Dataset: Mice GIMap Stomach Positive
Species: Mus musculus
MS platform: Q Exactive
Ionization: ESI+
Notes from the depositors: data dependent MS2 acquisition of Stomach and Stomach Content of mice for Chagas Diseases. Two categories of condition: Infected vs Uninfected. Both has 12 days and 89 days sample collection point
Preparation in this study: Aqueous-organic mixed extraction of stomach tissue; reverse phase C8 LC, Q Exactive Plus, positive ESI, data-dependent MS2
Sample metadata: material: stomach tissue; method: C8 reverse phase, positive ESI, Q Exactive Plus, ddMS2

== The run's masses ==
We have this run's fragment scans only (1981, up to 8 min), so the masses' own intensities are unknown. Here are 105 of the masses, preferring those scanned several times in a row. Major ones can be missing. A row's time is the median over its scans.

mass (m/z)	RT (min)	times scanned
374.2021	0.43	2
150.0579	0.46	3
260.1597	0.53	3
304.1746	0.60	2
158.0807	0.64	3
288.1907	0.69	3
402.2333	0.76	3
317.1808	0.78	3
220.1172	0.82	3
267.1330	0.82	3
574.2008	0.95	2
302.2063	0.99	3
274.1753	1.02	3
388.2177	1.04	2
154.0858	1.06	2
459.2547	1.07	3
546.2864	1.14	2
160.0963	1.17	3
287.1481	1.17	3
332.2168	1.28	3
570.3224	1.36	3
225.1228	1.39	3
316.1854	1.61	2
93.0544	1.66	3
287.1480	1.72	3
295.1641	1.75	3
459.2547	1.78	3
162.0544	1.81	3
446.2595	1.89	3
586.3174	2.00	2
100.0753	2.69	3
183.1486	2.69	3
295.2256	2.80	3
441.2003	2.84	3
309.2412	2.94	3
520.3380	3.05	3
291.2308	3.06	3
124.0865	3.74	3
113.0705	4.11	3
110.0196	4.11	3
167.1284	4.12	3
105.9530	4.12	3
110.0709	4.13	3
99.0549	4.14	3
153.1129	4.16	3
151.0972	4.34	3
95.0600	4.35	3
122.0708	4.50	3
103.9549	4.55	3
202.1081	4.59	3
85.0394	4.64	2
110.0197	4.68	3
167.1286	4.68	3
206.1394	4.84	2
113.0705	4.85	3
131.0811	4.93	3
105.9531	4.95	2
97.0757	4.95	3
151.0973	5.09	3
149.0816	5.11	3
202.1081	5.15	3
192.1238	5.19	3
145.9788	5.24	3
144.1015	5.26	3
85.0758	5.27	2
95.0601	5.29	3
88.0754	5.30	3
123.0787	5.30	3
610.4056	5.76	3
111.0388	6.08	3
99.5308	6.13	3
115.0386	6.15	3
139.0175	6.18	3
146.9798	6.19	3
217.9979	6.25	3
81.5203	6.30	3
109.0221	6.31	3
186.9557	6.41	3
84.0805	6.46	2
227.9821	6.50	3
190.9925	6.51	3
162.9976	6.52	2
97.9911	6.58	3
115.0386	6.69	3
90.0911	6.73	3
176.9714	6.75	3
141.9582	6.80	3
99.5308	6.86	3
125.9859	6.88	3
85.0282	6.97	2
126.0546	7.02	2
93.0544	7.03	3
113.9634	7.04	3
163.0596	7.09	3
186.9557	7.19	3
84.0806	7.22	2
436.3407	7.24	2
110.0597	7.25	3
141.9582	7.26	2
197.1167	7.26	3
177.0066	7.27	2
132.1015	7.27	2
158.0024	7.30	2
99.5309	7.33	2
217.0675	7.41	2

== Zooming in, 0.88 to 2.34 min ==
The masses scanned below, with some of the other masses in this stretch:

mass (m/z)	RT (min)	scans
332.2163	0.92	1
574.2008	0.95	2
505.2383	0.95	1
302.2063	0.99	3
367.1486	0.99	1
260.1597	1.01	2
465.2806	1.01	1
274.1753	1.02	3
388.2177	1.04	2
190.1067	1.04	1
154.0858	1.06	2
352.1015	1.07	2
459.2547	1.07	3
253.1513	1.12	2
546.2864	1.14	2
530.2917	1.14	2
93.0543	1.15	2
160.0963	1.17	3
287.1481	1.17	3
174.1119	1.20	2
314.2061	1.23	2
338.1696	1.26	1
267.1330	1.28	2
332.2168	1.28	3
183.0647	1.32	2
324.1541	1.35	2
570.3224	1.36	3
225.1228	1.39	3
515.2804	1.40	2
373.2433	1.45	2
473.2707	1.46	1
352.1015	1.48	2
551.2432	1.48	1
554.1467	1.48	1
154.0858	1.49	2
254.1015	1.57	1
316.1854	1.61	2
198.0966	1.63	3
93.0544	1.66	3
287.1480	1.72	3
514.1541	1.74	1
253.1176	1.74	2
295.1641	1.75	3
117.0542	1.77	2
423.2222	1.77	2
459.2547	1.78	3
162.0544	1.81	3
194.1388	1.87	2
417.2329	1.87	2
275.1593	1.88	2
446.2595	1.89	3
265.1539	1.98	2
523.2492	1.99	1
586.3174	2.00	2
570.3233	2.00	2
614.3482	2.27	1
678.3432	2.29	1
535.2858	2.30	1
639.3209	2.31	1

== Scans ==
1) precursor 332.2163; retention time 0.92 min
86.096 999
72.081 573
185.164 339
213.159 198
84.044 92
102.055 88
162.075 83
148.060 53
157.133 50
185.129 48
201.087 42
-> C15H30N3O5+; most likely C15H29N3O5 as [M+H]+. No structure assigned. Class: Polypeptides.
Annotated peaks: m/z 72.081 C4H10N+ | m/z 84.044 C4H6NO+ | m/z 86.096 C5H12N+ | m/z 102.055 C4H8NO2+ | m/z 148.060 C5H10NO4+ (loss of C10H20N2O) | m/z 157.133 C8H17N2O+ (loss of C7H13NO4) | m/z 162.075 C6H12NO4+ (loss of C9H18N2O) | m/z 185.129 C9H17N2O2+ (loss of C6H13NO3) | m/z 185.164 C10H21N2O+ (loss of C5H9NO4) | m/z 201.087 C8H13N2O4+ (loss of C7H17NO) | m/z 213.159 C11H21N2O2+ (loss of C4H9NO3)
Candidates for C15H29N3O5 [M+H]+, with the chance of each: Ile-Ile-Ser, CCC(C)C(N)C(=O)NC(C(=O)NC(CO)C(=O)O)C(C)CC, p=0.09 | Ile-Leu-Ser, CCC(C)C(N)C(=O)NC(CC(C)C)C(=O)NC(CO)C(=O)O, p=0.08 | Leu-Ile-Ser, CCC(C)C(NC(=O)C(N)CC(C)C)C(=O)NC(CO)C(=O)O, p=0.07 | Leu-Leu-Ser, CC(C)CC(N)C(=O)NC(CC(C)C)C(=O)NC(CO)C(=O)O, p=0.05 | other, p=0.71

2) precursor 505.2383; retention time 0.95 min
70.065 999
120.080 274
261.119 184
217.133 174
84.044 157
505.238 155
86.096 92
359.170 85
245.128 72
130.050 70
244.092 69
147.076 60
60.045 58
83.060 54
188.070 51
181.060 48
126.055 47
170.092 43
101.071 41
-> C23H33N6O7+; most likely C23H32N6O7 as [M+H]+. No structure assigned.
Annotated peaks: m/z 60.045 C2H6NO+ | m/z 70.065 C4H8N+ | m/z 83.060 C4H7N2+ | m/z 84.044 C4H6NO+ | m/z 86.096 C5H12N+ | m/z 101.071 C4H9N2O+ | m/z 120.080 C8H10N+ | m/z 126.055 C6H8NO2+ | m/z 130.050 C5H8NO3+ | m/z 147.076 C5H11N2O3+ | m/z 170.092 C7H12N3O2+ | m/z 181.060 C8H9N2O3+ | m/z 188.070 C11H10NO2+ | m/z 217.133 C13H17N2O+ | m/z 244.092 C9H14N3O5+ | m/z 245.128 C14H17N2O2+ | m/z 261.119 C9H17N4O5+ | m/z 359.170 C18H23N4O4+ (loss of C5H10N2O3) | m/z 505.238 C23H33N6O7+ (precursor)
Candidates for C23H32N6O7 [M+H]+, with the chance of each: NC(=O)CCC(NC(=O)C(CC(N)=O)NC(=O)C(Cc1ccccc1)NC(=O)C1CCCN1)C(=O)O (in silico), p=0.19 | other, p=0.81

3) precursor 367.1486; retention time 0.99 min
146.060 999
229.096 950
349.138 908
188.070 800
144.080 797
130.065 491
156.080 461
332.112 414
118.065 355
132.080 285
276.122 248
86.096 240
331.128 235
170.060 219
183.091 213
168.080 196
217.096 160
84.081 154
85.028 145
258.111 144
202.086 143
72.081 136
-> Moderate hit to 1-beta-D-Glucopyranosyl-L-tryptophan, NC(Cc1cn(C2OC(CO)C(O)C(O)C2O)c2ccccc12)C(=O)O; C17H22N2O7 as [M+H]+. The formula is firmer than the structure. Class: Nucleosides, nucleotides, and analogues / Nucleoside and nucleotide analogues.
Annotated peaks: m/z 85.028 C4H5O2+ | m/z 118.065 C8H8N+ | m/z 130.065 C9H8N+ | m/z 132.080 C9H10N+ | m/z 144.080 C10H10N+ | m/z 146.060 C9H8NO+ | m/z 156.080 C11H10N+ | m/z 168.080 C12H10N+ (loss of C5H13NO7) | m/z 170.060 C11H8NO+ (loss of C6H15NO6) | m/z 183.091 C12H11N2+ (loss of C5H12O7) | m/z 188.070 C11H10NO2+ (loss of C6H13NO5) | m/z 202.086 C12H12NO2+ (loss of C5H11NO5) | m/z 229.096 C13H13N2O2+ (loss of C4H10O5) | m/z 258.111 C15H16NO3+ (loss of C2H7NO4) | m/z 276.122 C15H18NO4+ (loss of C2H5NO3) | m/z 332.112 C17H18NO6+ (loss of H2O + NH3)

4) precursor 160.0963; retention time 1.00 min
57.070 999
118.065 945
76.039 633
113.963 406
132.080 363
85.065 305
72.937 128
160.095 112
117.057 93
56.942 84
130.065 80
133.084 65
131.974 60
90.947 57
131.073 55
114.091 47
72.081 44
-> C7H14NO3+; most likely C7H13NO3 as [M+H]+. No structure assigned. Class: Carboxylic acids and derivatives.
Annotated peaks: m/z 57.070 C4H9+ (loss of C3H5NO3) | m/z 72.081 C4H10N+ (loss of C3H4O3) | m/z 76.039 C2H6NO2+ (loss of C5H8O) | m/z 85.065 C5H9O+ (loss of C2H5NO2) | m/z 114.091 C6H12NO+ (loss of CH2O2) | m/z 160.095 C7H14NO3+ (precursor)
Candidates for C7H13NO3 [M+H]+, with the chance of each: Gly-C5:0, CCCCC(=O)NCC(=O)O, p=0.30 | Isovalerylglycine, CC(C)CC(=O)NCC(=O)O, p=0.15 | 2-methylbutyrylglycine, CCC(C)C(=O)NCC(=O)O, p=0.05 | other, p=0.50

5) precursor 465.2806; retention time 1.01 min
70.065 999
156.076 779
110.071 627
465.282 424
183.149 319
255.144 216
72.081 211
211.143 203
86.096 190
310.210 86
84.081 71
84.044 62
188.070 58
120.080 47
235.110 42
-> C22H37N6O5+; most likely C22H36N6O5 as [M+H]+. No structure assigned. Class: Polypeptides.
Annotated peaks: m/z 70.065 C4H8N+ | m/z 72.081 C4H10N+ | m/z 84.044 C4H6NO+ | m/z 84.081 C5H10N+ | m/z 86.096 C5H12N+ | m/z 110.071 C5H8N3+ | m/z 120.080 C8H10N+ | m/z 156.076 C6H10N3O2+ | m/z 183.149 C10H19N2O+ | m/z 188.070 C11H10NO2+ | m/z 211.143 C11H19N2O2+ | m/z 255.144 C11H19N4O3+ | m/z 465.282 C22H37N6O5+ (precursor)
Candidates for C22H36N6O5 [M+H]+, with the chance of each: CCC(C)C(NC(=O)C1CCCN1)C(=O)NC(C(=O)NC(Cc1cnc[nH]1)C(=O)O)C(C)C (in silico), p=0.18 | CC(C)CC(NC(=O)C1CCCN1)C(=O)NC(C(=O)NC(Cc1cnc[nH]1)C(=O)O)C(C)C (in silico), p=0.05 | other, p=0.77

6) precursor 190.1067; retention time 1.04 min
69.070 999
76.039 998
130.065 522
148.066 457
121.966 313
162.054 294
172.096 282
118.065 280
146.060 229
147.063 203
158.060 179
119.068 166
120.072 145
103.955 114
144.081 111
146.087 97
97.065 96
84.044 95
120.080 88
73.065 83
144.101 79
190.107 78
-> The ion is C8H16NO4+.

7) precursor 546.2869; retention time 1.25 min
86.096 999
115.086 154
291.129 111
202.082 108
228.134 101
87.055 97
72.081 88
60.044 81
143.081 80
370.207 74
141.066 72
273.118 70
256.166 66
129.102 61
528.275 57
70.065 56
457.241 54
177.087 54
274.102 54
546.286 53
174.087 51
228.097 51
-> C22H40N7O9+; most likely C22H39N7O9 as [M+H]+. No structure assigned. Class: Polypeptides.
Annotated peaks: m/z 60.044 C2H6NO+ | m/z 70.065 C4H8N+ | m/z 72.081 C4H10N+ | m/z 86.096 C5H12N+ | m/z 87.055 C3H7N2O+ | m/z 115.086 C5H11N2O+ | m/z 129.102 C6H13N2O+ | m/z 141.066 C6H9N2O2+ | m/z 143.081 C6H11N2O2+ | m/z 174.087 C6H12N3O3+ | m/z 202.082 C7H12N3O4+ | m/z 228.097 C9H14N3O4+ | m/z 228.134 C10H18N3O3+ | m/z 256.166 C12H22N3O3+ | m/z 273.118 C10H17N4O5+ | m/z 274.102 C10H16N3O6+ | m/z 291.129 C10H19N4O6+ | m/z 528.275 C22H38N7O8+ (loss of H2O) | m/z 546.286 C22H40N7O9+ (precursor)
Candidates for C22H39N7O9 [M+H]+, with the chance of each: CC(C)CC(NC(=O)C(C)NC(=O)C(C)N)C(=O)NC(CC(N)=O)C(=O)NC(CO)C(=O)NC(C)C(=O)O (in silico), p=0.14 | other, p=0.86

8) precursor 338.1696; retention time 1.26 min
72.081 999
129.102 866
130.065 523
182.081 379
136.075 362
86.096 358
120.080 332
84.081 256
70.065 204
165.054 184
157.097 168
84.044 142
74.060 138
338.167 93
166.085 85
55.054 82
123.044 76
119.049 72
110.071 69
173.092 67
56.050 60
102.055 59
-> C16H24N3O5+; most likely C16H23N3O5 as [M+H]+. No structure assigned.
Annotated peaks: m/z 55.054 C4H7+ | m/z 56.050 C3H6N+ | m/z 70.065 C4H8N+ | m/z 72.081 C4H10N+ | m/z 74.060 C3H8NO+ | m/z 84.044 C4H6NO+ | m/z 84.081 C5H10N+ | m/z 86.096 C5H12N+ | m/z 102.055 C4H8NO2+ | m/z 110.071 C5H8N3+ | m/z 119.049 C8H7O+ | m/z 120.080 C8H10N+ | m/z 123.044 C7H7O2+ | m/z 129.102 C6H13N2O+ | m/z 130.065 C9H8N+ | m/z 136.075 C8H10NO+ | m/z 157.097 C7H13N2O2+ (loss of C9H11NO3) | m/z 165.054 C9H9O3+ (loss of C7H15N3O2) | m/z 166.085 C9H12NO2+ (loss of C7H12N2O3) | m/z 173.092 C7H13N2O3+ (loss of C9H11NO2) | m/z 182.081 C9H12NO3+ (loss of C7H12N2O2) | m/z 338.167 C16H24N3O5+ (precursor)
Candidates for C16H23N3O5 [M+H]+, with the chance of each: Val-Gly-Tyr, CC(C)C(N)C(=O)NCC(=O)NC(Cc1ccc(O)cc1)C(=O)O, p=0.47 | Gly-Val-Tyr, CC(C)C(NC(=O)CN)C(=O)NC(Cc1ccc(O)cc1)C(=O)O, p=0.07 | other, p=0.46

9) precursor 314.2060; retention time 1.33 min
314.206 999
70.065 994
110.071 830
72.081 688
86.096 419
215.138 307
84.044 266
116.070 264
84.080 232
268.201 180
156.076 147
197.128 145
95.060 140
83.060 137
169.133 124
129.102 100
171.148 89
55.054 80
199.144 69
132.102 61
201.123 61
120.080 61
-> Ion formula probably C15H28N3O4+.
Annotated peaks: m/z 55.054 C4H7+ | m/z 70.065 C4H8N+ | m/z 72.081 C4H10N+ | m/z 83.060 C4H7N2+ | m/z 84.044 C4H6NO+ | m/z 84.080 C5H10N+ | m/z 86.096 C5H12N+ | m/z 95.060 C5H7N2+ | m/z 110.071 C5H8N3+ | m/z 116.070 C5H10NO2+ (loss of C10H18N2O2) | m/z 120.080 C8H10N+ (loss of C7H18N2O4) | m/z 129.102 C6H13N2O+ (loss of C9H15NO3) | m/z 132.102 C6H14NO2+ (loss of C9H14N2O2) | m/z 156.076 C6H10N3O2+ (loss of C9H18O2) | m/z 169.133 C9H17N2O+ (loss of C6H11NO3) | m/z 171.148 C9H19N2O+ (loss of C6H9NO3) | m/z 197.128 C10H17N2O2+ (loss of C5H11NO2) | m/z 199.144 C10H19N2O2+ (loss of C5H9NO2) | m/z 201.123 C9H17N2O3+ (loss of C6H11NO) | m/z 215.138 C10H19N2O3+ (loss of C5H9NO) | m/z 268.201 C14H26N3O2+ (loss of CH2O2) | m/z 314.206 C15H28N3O4+ (precursor)

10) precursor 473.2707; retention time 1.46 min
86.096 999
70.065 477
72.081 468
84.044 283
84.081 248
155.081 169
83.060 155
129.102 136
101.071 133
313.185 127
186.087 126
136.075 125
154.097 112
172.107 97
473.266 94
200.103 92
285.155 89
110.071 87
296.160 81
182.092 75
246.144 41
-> C20H37N6O7+; most likely C20H36N6O7 as [M+H]+. No structure assigned. Class: Polypeptides.
Annotated peaks: m/z 70.065 C4H8N+ | m/z 72.081 C4H10N+ | m/z 83.060 C4H7N2+ | m/z 84.044 C4H6NO+ | m/z 84.081 C5H10N+ | m/z 86.096 C5H12N+ | m/z 101.071 C4H9N2O+ | m/z 110.071 C5H8N3+ | m/z 129.102 C6H13N2O+ | m/z 136.075 C8H10NO+ | m/z 154.097 C7H12N3O+ | m/z 155.081 C7H11N2O2+ | m/z 172.107 C7H14N3O2+ | m/z 182.092 C8H12N3O2+ | m/z 186.087 C7H12N3O3+ | m/z 200.103 C8H14N3O3+ | m/z 246.144 C10H20N3O4+ | m/z 285.155 C12H21N4O4+ (loss of C8H16N2O3) | m/z 296.160 C14H22N3O4+ (loss of C6H15N3O3) | m/z 313.185 C14H25N4O4+ (loss of C6H12N2O3) | m/z 473.266 C20H37N6O7+ (precursor)
Candidates for C20H36N6O7 [M+H]+, with the chance of each: CCC(C)C(NC(=O)C(C)NC(=O)C(N)CCC(N)=O)C(=O)NC(C)C(=O)NC(C)C(=O)O (in silico), p=0.17 | other, p=0.83

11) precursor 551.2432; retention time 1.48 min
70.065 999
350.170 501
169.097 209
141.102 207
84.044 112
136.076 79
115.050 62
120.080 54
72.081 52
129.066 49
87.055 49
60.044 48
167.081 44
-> C24H35N6O9+; most likely C24H34N6O9 as [M+H]+. No structure assigned. Class: Polypeptides.
Annotated peaks: m/z 60.044 C2H6NO+ | m/z 70.065 C4H8N+ | m/z 72.081 C4H10N+ | m/z 84.044 C4H6NO+ | m/z 87.055 C3H7N2O+ | m/z 115.050 C4H7N2O2+ | m/z 120.080 C8H10N+ | m/z 129.066 C5H9N2O2+ | m/z 136.076 C8H10NO+ | m/z 141.102 C7H13N2O+ | m/z 167.081 C8H11N2O2+ | m/z 169.097 C8H13N2O2+ | m/z 350.170 C17H24N3O5+

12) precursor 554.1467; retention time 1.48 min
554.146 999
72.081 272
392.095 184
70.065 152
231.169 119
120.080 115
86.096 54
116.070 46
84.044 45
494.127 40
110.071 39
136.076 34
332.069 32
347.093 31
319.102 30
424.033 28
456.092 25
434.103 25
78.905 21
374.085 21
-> Precursor loses C2H4O2 to 494.127, C6H10O5 to 392.095. Fragments with one fitting formula: 136.076 C8H10NO+, 120.080 C8H10N+, 116.070 C5H10NO2+, 110.071 C5H8N3+, 86.096 C5H12N+, 84.044 C4H6NO+, 72.081 C4H10N+, 70.065 C4H8N+.

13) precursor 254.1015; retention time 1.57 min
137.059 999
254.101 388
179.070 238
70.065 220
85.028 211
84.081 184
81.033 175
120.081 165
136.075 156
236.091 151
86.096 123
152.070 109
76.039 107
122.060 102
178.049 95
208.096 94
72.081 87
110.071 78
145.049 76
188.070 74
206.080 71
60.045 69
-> The ion is C12H16NO5+.
Annotated peaks: m/z 60.045 C2H6NO+ (loss of C10H10O4) | m/z 70.065 C4H8N+ (loss of C8H8O5) | m/z 72.081 C4H10N+ (loss of C8H6O5) | m/z 76.039 C2H6NO2+ (loss of C10H10O3) | m/z 81.033 C5H5O+ (loss of C7H11NO4) | m/z 84.081 C5H10N+ (loss of C7H6O5) | m/z 85.028 C4H5O2+ (loss of C8H11NO3) | m/z 86.096 C5H12N+ (loss of C7H4O5) | m/z 120.081 C8H10N+ (loss of C4H6O5) | m/z 122.060 C7H8NO+ (loss of C5H8O4) | m/z 136.075 C8H10NO+ (loss of C4H6O4) | m/z 137.059 C8H9O2+ (loss of C4H7NO3) | m/z 145.049 C6H9O4+ (loss of C6H7NO) | m/z 152.070 C8H10NO2+ (loss of C4H6O3) | m/z 178.049 C9H8NO3+ (loss of C3H8O2) | m/z 179.070 C10H11O3+ (loss of C2H5NO2) | m/z 188.070 C11H10NO2+ | m/z 206.080 C11H12NO3+ (loss of CH4O2) | m/z 208.096 C11H14NO3+ (loss of CH2O2) | m/z 236.091 C12H14NO4+ (loss of H2O) | m/z 254.101 C12H16NO5+ (precursor)

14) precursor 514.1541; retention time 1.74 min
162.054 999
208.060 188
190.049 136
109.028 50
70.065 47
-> The ion is C22H28NO13+.
Annotated peaks: m/z 70.065 C4H8N+ | m/z 109.028 C6H5O2+ | m/z 162.054 C9H8NO2+ | m/z 190.049 C10H8NO3+ | m/z 208.060 C10H10NO4+

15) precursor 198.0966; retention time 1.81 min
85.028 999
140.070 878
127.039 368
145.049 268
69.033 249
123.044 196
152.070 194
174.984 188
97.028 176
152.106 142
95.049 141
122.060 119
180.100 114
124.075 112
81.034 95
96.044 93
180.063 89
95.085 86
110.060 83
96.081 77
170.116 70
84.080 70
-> Ion formula probably C6H16NO6+.

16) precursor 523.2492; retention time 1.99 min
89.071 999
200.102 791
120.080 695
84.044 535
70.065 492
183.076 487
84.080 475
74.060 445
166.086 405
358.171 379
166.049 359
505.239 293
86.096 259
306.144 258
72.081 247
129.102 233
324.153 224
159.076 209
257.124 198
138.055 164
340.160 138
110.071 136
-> C23H35N6O8+; most likely C23H34N6O8 as [M+H]+. No structure assigned. Class: Polypeptides.
Annotated peaks: m/z 70.065 C4H8N+ | m/z 72.081 C4H10N+ | m/z 74.060 C3H8NO+ | m/z 84.044 C4H6NO+ | m/z 84.080 C5H10N+ | m/z 86.096 C5H12N+ | m/z 89.071 C3H9N2O+ | m/z 110.071 C5H8N3+ | m/z 120.080 C8H10N+ | m/z 129.102 C6H13N2O+ | m/z 138.055 C7H8NO2+ | m/z 159.076 C6H11N2O3+ | m/z 166.049 C8H8NO3+ | m/z 166.086 C9H12NO2+ | m/z 183.076 C8H11N2O3+ | m/z 200.102 C8H14N3O3+ | m/z 257.124 C10H17N4O4+ | m/z 306.144 C15H20N3O4+ | m/z 324.153 C13H20N6O4+• | m/z 340.160 C14H22N5O5+ (loss of C9H13NO3) | m/z 358.171 C14H24N5O6+ (loss of C9H11NO2) | m/z 505.239 C23H33N6O7+ (loss of H2O)
Candidates for C23H34N6O8 [M+H]+, with the chance of each: CC(N)C(=O)NC(CCC(N)=O)C(=O)NCC(=O)NC(C(=O)NC(Cc1ccccc1)C(=O)O)C(C)O (in silico), p=0.16 | other, p=0.84

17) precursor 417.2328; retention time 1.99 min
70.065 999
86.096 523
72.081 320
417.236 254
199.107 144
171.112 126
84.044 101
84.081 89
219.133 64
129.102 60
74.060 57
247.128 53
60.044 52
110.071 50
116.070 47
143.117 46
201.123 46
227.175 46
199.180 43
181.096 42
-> C18H33N4O7+; most likely C18H32N4O7 as [M+H]+. No structure assigned.
Annotated peaks: m/z 60.044 C2H6NO+ | m/z 70.065 C4H8N+ | m/z 72.081 C4H10N+ | m/z 74.060 C3H8NO+ | m/z 84.044 C4H6NO+ | m/z 84.081 C5H10N+ | m/z 86.096 C5H12N+ | m/z 110.071 C5H8N3+ | m/z 116.070 C5H10NO2+ | m/z 129.102 C6H13N2O+ | m/z 143.117 C7H15N2O+ | m/z 171.112 C8H15N2O2+ | m/z 181.096 C9H13N2O2+ | m/z 199.107 C9H15N2O3+ | m/z 199.180 C11H23N2O+ | m/z 201.123 C9H17N2O3+ | m/z 219.133 C9H19N2O4+ (loss of C9H14N2O3) | m/z 227.175 C12H23N2O2+ (loss of C6H10N2O5) | m/z 247.128 C10H19N2O5+ (loss of C8H14N2O2) | m/z 417.236 C18H33N4O7+ (precursor)

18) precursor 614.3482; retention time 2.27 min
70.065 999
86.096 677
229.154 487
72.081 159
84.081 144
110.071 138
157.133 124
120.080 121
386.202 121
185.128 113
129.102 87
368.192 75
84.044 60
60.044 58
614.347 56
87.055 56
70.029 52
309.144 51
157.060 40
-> C27H48N7O9+; most likely C27H47N7O9 as [M+H]+. No structure assigned. Class: Polypeptides.
Annotated peaks: m/z 60.044 C2H6NO+ | m/z 70.029 C3H4NO+ | m/z 70.065 C4H8N+ | m/z 72.081 C4H10N+ | m/z 84.044 C4H6NO+ | m/z 84.081 C5H10N+ | m/z 86.096 C5H12N+ | m/z 87.055 C3H7N2O+ | m/z 110.071 C5H8N3+ | m/z 120.080 C8H10N+ | m/z 129.102 C6H13N2O+ | m/z 157.060 C6H9N2O3+ | m/z 157.133 C8H17N2O+ | m/z 185.128 C9H17N2O2+ | m/z 229.154 C11H21N2O3+ | m/z 309.144 C15H21N2O5+ | m/z 386.202 C16H28N5O6+ | m/z 614.347 C27H48N7O9+ (precursor)

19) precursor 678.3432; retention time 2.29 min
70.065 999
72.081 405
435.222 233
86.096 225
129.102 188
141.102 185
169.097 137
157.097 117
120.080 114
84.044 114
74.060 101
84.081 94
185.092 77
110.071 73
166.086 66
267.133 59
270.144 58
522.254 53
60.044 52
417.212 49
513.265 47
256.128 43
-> C31H48N7O10+; most likely C31H47N7O10 as [M+H]+. No structure assigned. Class: Polypeptides.
Annotated peaks: m/z 60.044 C2H6NO+ | m/z 70.065 C4H8N+ | m/z 72.081 C4H10N+ | m/z 74.060 C3H8NO+ | m/z 84.044 C4H6NO+ | m/z 84.081 C5H10N+ | m/z 86.096 C5H12N+ | m/z 110.071 C5H8N3+ | m/z 120.080 C8H10N+ | m/z 129.102 C6H13N2O+ | m/z 141.102 C7H13N2O+ | m/z 157.097 C7H13N2O2+ | m/z 166.086 C9H12NO2+ | m/z 169.097 C8H13N2O2+ | m/z 185.092 C8H13N2O3+ | m/z 256.128 C11H18N3O4+ | m/z 267.133 C13H19N2O4+ | m/z 270.144 C12H20N3O4+ | m/z 513.265 C22H37N6O8+ (loss of C9H11NO2) | m/z 522.254 C24H36N5O8+ (loss of C7H12N2O2)
Candidates for C31H47N7O10 [M+H]+, with the chance of each: CC(NC(=O)C1CCCN1C(=O)C(CO)NC(=O)C(NC(=O)CN)C(C)C)C(=O)NC(C(=O)NC(Cc1ccccc1)C(=O)O)C(C)O (in silico), p=0.18 | other, p=0.82

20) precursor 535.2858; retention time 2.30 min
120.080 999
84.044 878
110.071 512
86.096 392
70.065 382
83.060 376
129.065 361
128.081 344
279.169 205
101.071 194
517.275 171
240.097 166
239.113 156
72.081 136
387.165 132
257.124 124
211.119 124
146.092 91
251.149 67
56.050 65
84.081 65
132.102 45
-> C25H39N6O7+; most likely C25H38N6O7 as [M+H]+. No structure assigned. Class: Polypeptides.
Annotated peaks: m/z 56.050 C3H6N+ | m/z 70.065 C4H8N+ | m/z 72.081 C4H10N+ | m/z 83.060 C4H7N2+ | m/z 84.044 C4H6NO+ | m/z 84.081 C5H10N+ | m/z 86.096 C5H12N+ | m/z 101.071 C4H9N2O+ | m/z 110.071 C5H8N3+ | m/z 120.080 C8H10N+ | m/z 128.081 C5H10N3O+ | m/z 129.065 C5H9N2O2+ | m/z 132.102 C6H14NO2+ | m/z 146.092 C5H12N3O2+ | m/z 211.119 C9H15N4O2+ | m/z 239.113 C10H15N4O3+ | m/z 240.097 C10H14N3O4+ | m/z 251.149 C12H19N4O2+ | m/z 257.124 C10H17N4O4+ | m/z 279.169 C15H23N2O3+ | m/z 387.165 C19H23N4O5+ (loss of C6H16N2O2) | m/z 517.275 C25H37N6O6+ (loss of H2O)
Candidates for C25H38N6O7 [M+H]+, with the chance of each: CCC(C)C(NC(=O)C(Cc1ccccc1)NC(=O)C(CCC(N)=O)NC(=O)C(N)CCC(N)=O)C(=O)O (in silico), p=0.07 | CC(C)CC(NC(=O)C(Cc1ccccc1)NC(=O)C(CCC(N)=O)NC(=O)C(N)CCC(N)=O)C(=O)O (in silico), p=0.07 | other, p=0.86

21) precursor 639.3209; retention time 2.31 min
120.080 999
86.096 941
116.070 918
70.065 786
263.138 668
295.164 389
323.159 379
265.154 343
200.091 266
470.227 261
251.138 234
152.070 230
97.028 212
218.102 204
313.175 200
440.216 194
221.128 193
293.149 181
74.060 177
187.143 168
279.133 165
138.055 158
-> C30H47N4O11+; most likely C30H46N4O11 as [M+H]+. No structure assigned. Class: Carboxylic acids and derivatives.
Annotated peaks: m/z 70.065 C4H8N+ | m/z 74.060 C3H8NO+ | m/z 86.096 C5H12N+ | m/z 97.028 C5H5O2+ | m/z 116.070 C5H10NO2+ | m/z 120.080 C8H10N+ | m/z 138.055 C7H8NO2+ | m/z 152.070 C8H10NO2+ | m/z 187.143 C9H19N2O2+ | m/z 200.091 C9H14NO4+ | m/z 218.102 C9H16NO5+ | m/z 221.128 C12H17N2O2+ | m/z 251.138 C13H19N2O3+ | m/z 263.138 C14H19N2O3+ | m/z 265.154 C14H21N2O3+ | m/z 279.133 C14H19N2O4+ | m/z 293.149 C15H21N2O4+ | m/z 295.164 C15H23N2O4+ | m/z 313.175 C15H25N2O5+ | m/z 323.159 C16H23N2O5+
Candidates for C30H46N4O11 [M+H]+, with the chance of each: CCC(C)C(NC(=O)C(NCC(=O)C(O)C(O)C(O)CO)C(C)O)C(=O)NC(Cc1ccccc1)C(=O)N1CCCC1C(=O)O (in silico), p=0.22 | other, p=0.78

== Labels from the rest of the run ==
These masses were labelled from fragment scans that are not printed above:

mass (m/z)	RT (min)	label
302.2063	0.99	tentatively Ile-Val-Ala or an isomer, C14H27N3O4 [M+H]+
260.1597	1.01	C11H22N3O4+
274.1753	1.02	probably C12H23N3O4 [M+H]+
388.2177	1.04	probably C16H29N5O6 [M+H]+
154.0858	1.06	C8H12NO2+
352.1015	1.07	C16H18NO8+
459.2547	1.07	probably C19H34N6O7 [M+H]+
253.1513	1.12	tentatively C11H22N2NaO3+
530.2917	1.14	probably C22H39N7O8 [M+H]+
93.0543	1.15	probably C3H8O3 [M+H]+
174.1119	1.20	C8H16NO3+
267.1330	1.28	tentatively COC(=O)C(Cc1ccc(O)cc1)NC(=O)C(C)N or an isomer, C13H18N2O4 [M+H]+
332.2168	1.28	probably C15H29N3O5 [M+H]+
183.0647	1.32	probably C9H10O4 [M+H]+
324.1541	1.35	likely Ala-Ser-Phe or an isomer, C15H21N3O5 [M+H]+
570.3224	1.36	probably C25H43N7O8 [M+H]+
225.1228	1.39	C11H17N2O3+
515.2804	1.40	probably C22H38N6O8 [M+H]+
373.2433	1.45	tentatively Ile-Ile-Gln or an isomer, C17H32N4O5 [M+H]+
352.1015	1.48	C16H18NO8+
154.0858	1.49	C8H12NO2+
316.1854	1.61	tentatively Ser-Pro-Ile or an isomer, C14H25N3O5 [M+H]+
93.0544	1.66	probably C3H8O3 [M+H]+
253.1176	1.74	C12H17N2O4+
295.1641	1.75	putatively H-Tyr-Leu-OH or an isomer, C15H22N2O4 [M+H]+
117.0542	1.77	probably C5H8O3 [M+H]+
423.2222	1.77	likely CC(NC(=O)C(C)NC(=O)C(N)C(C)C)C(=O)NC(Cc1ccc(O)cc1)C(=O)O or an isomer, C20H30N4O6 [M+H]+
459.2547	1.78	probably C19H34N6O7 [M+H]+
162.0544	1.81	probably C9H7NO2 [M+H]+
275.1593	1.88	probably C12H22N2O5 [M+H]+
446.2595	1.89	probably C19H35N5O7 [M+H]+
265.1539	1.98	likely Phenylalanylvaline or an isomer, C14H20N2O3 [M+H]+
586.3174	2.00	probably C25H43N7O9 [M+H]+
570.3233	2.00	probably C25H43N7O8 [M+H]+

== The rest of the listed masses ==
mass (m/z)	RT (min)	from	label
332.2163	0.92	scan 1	probably C15H29N3O5 [M+H]+
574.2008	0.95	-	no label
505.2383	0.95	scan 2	probably C23H32N6O7 [M+H]+
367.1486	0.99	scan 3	tentatively 1-beta-D-Glucopyranosyl-L-tryptophan or an isomer, C17H22N2O7 [M+H]+
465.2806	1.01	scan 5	probably C22H36N6O5 [M+H]+
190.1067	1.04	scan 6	probably C8H16NO4+
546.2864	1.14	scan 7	probably C22H39N7O9 [M+H]+
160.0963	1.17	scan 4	probably C7H13NO3 [M+H]+
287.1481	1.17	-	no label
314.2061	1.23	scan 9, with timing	probably [M+H-H2O]+ of the molecule that gives 332.2168 (C15H29N3O5)
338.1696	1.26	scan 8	probably C16H23N3O5 [M+H]+
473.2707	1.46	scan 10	probably C20H36N6O7 [M+H]+
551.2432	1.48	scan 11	probably C24H34N6O9 [M+H]+
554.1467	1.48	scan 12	no label
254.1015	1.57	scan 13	C12H16NO5+
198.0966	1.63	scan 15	tentatively C6H16NO6+
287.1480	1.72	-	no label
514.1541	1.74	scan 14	C22H28NO13+
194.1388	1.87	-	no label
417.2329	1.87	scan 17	probably C18H32N4O7 [M+H]+
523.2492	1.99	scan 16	probably C23H34N6O8 [M+H]+
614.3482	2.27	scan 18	probably C27H47N7O9 [M+H]+
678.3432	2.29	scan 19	probably C31H47N7O10 [M+H]+
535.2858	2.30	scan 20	probably C25H38N6O7 [M+H]+
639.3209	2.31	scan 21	probably C30H46N4O11 [M+H]+

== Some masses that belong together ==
- At 1.28 min, 2 masses probably come from one molecule, C15H29N3O5: 332.2168 [M+H]+ and 314.2061 [M+H-H2O]+.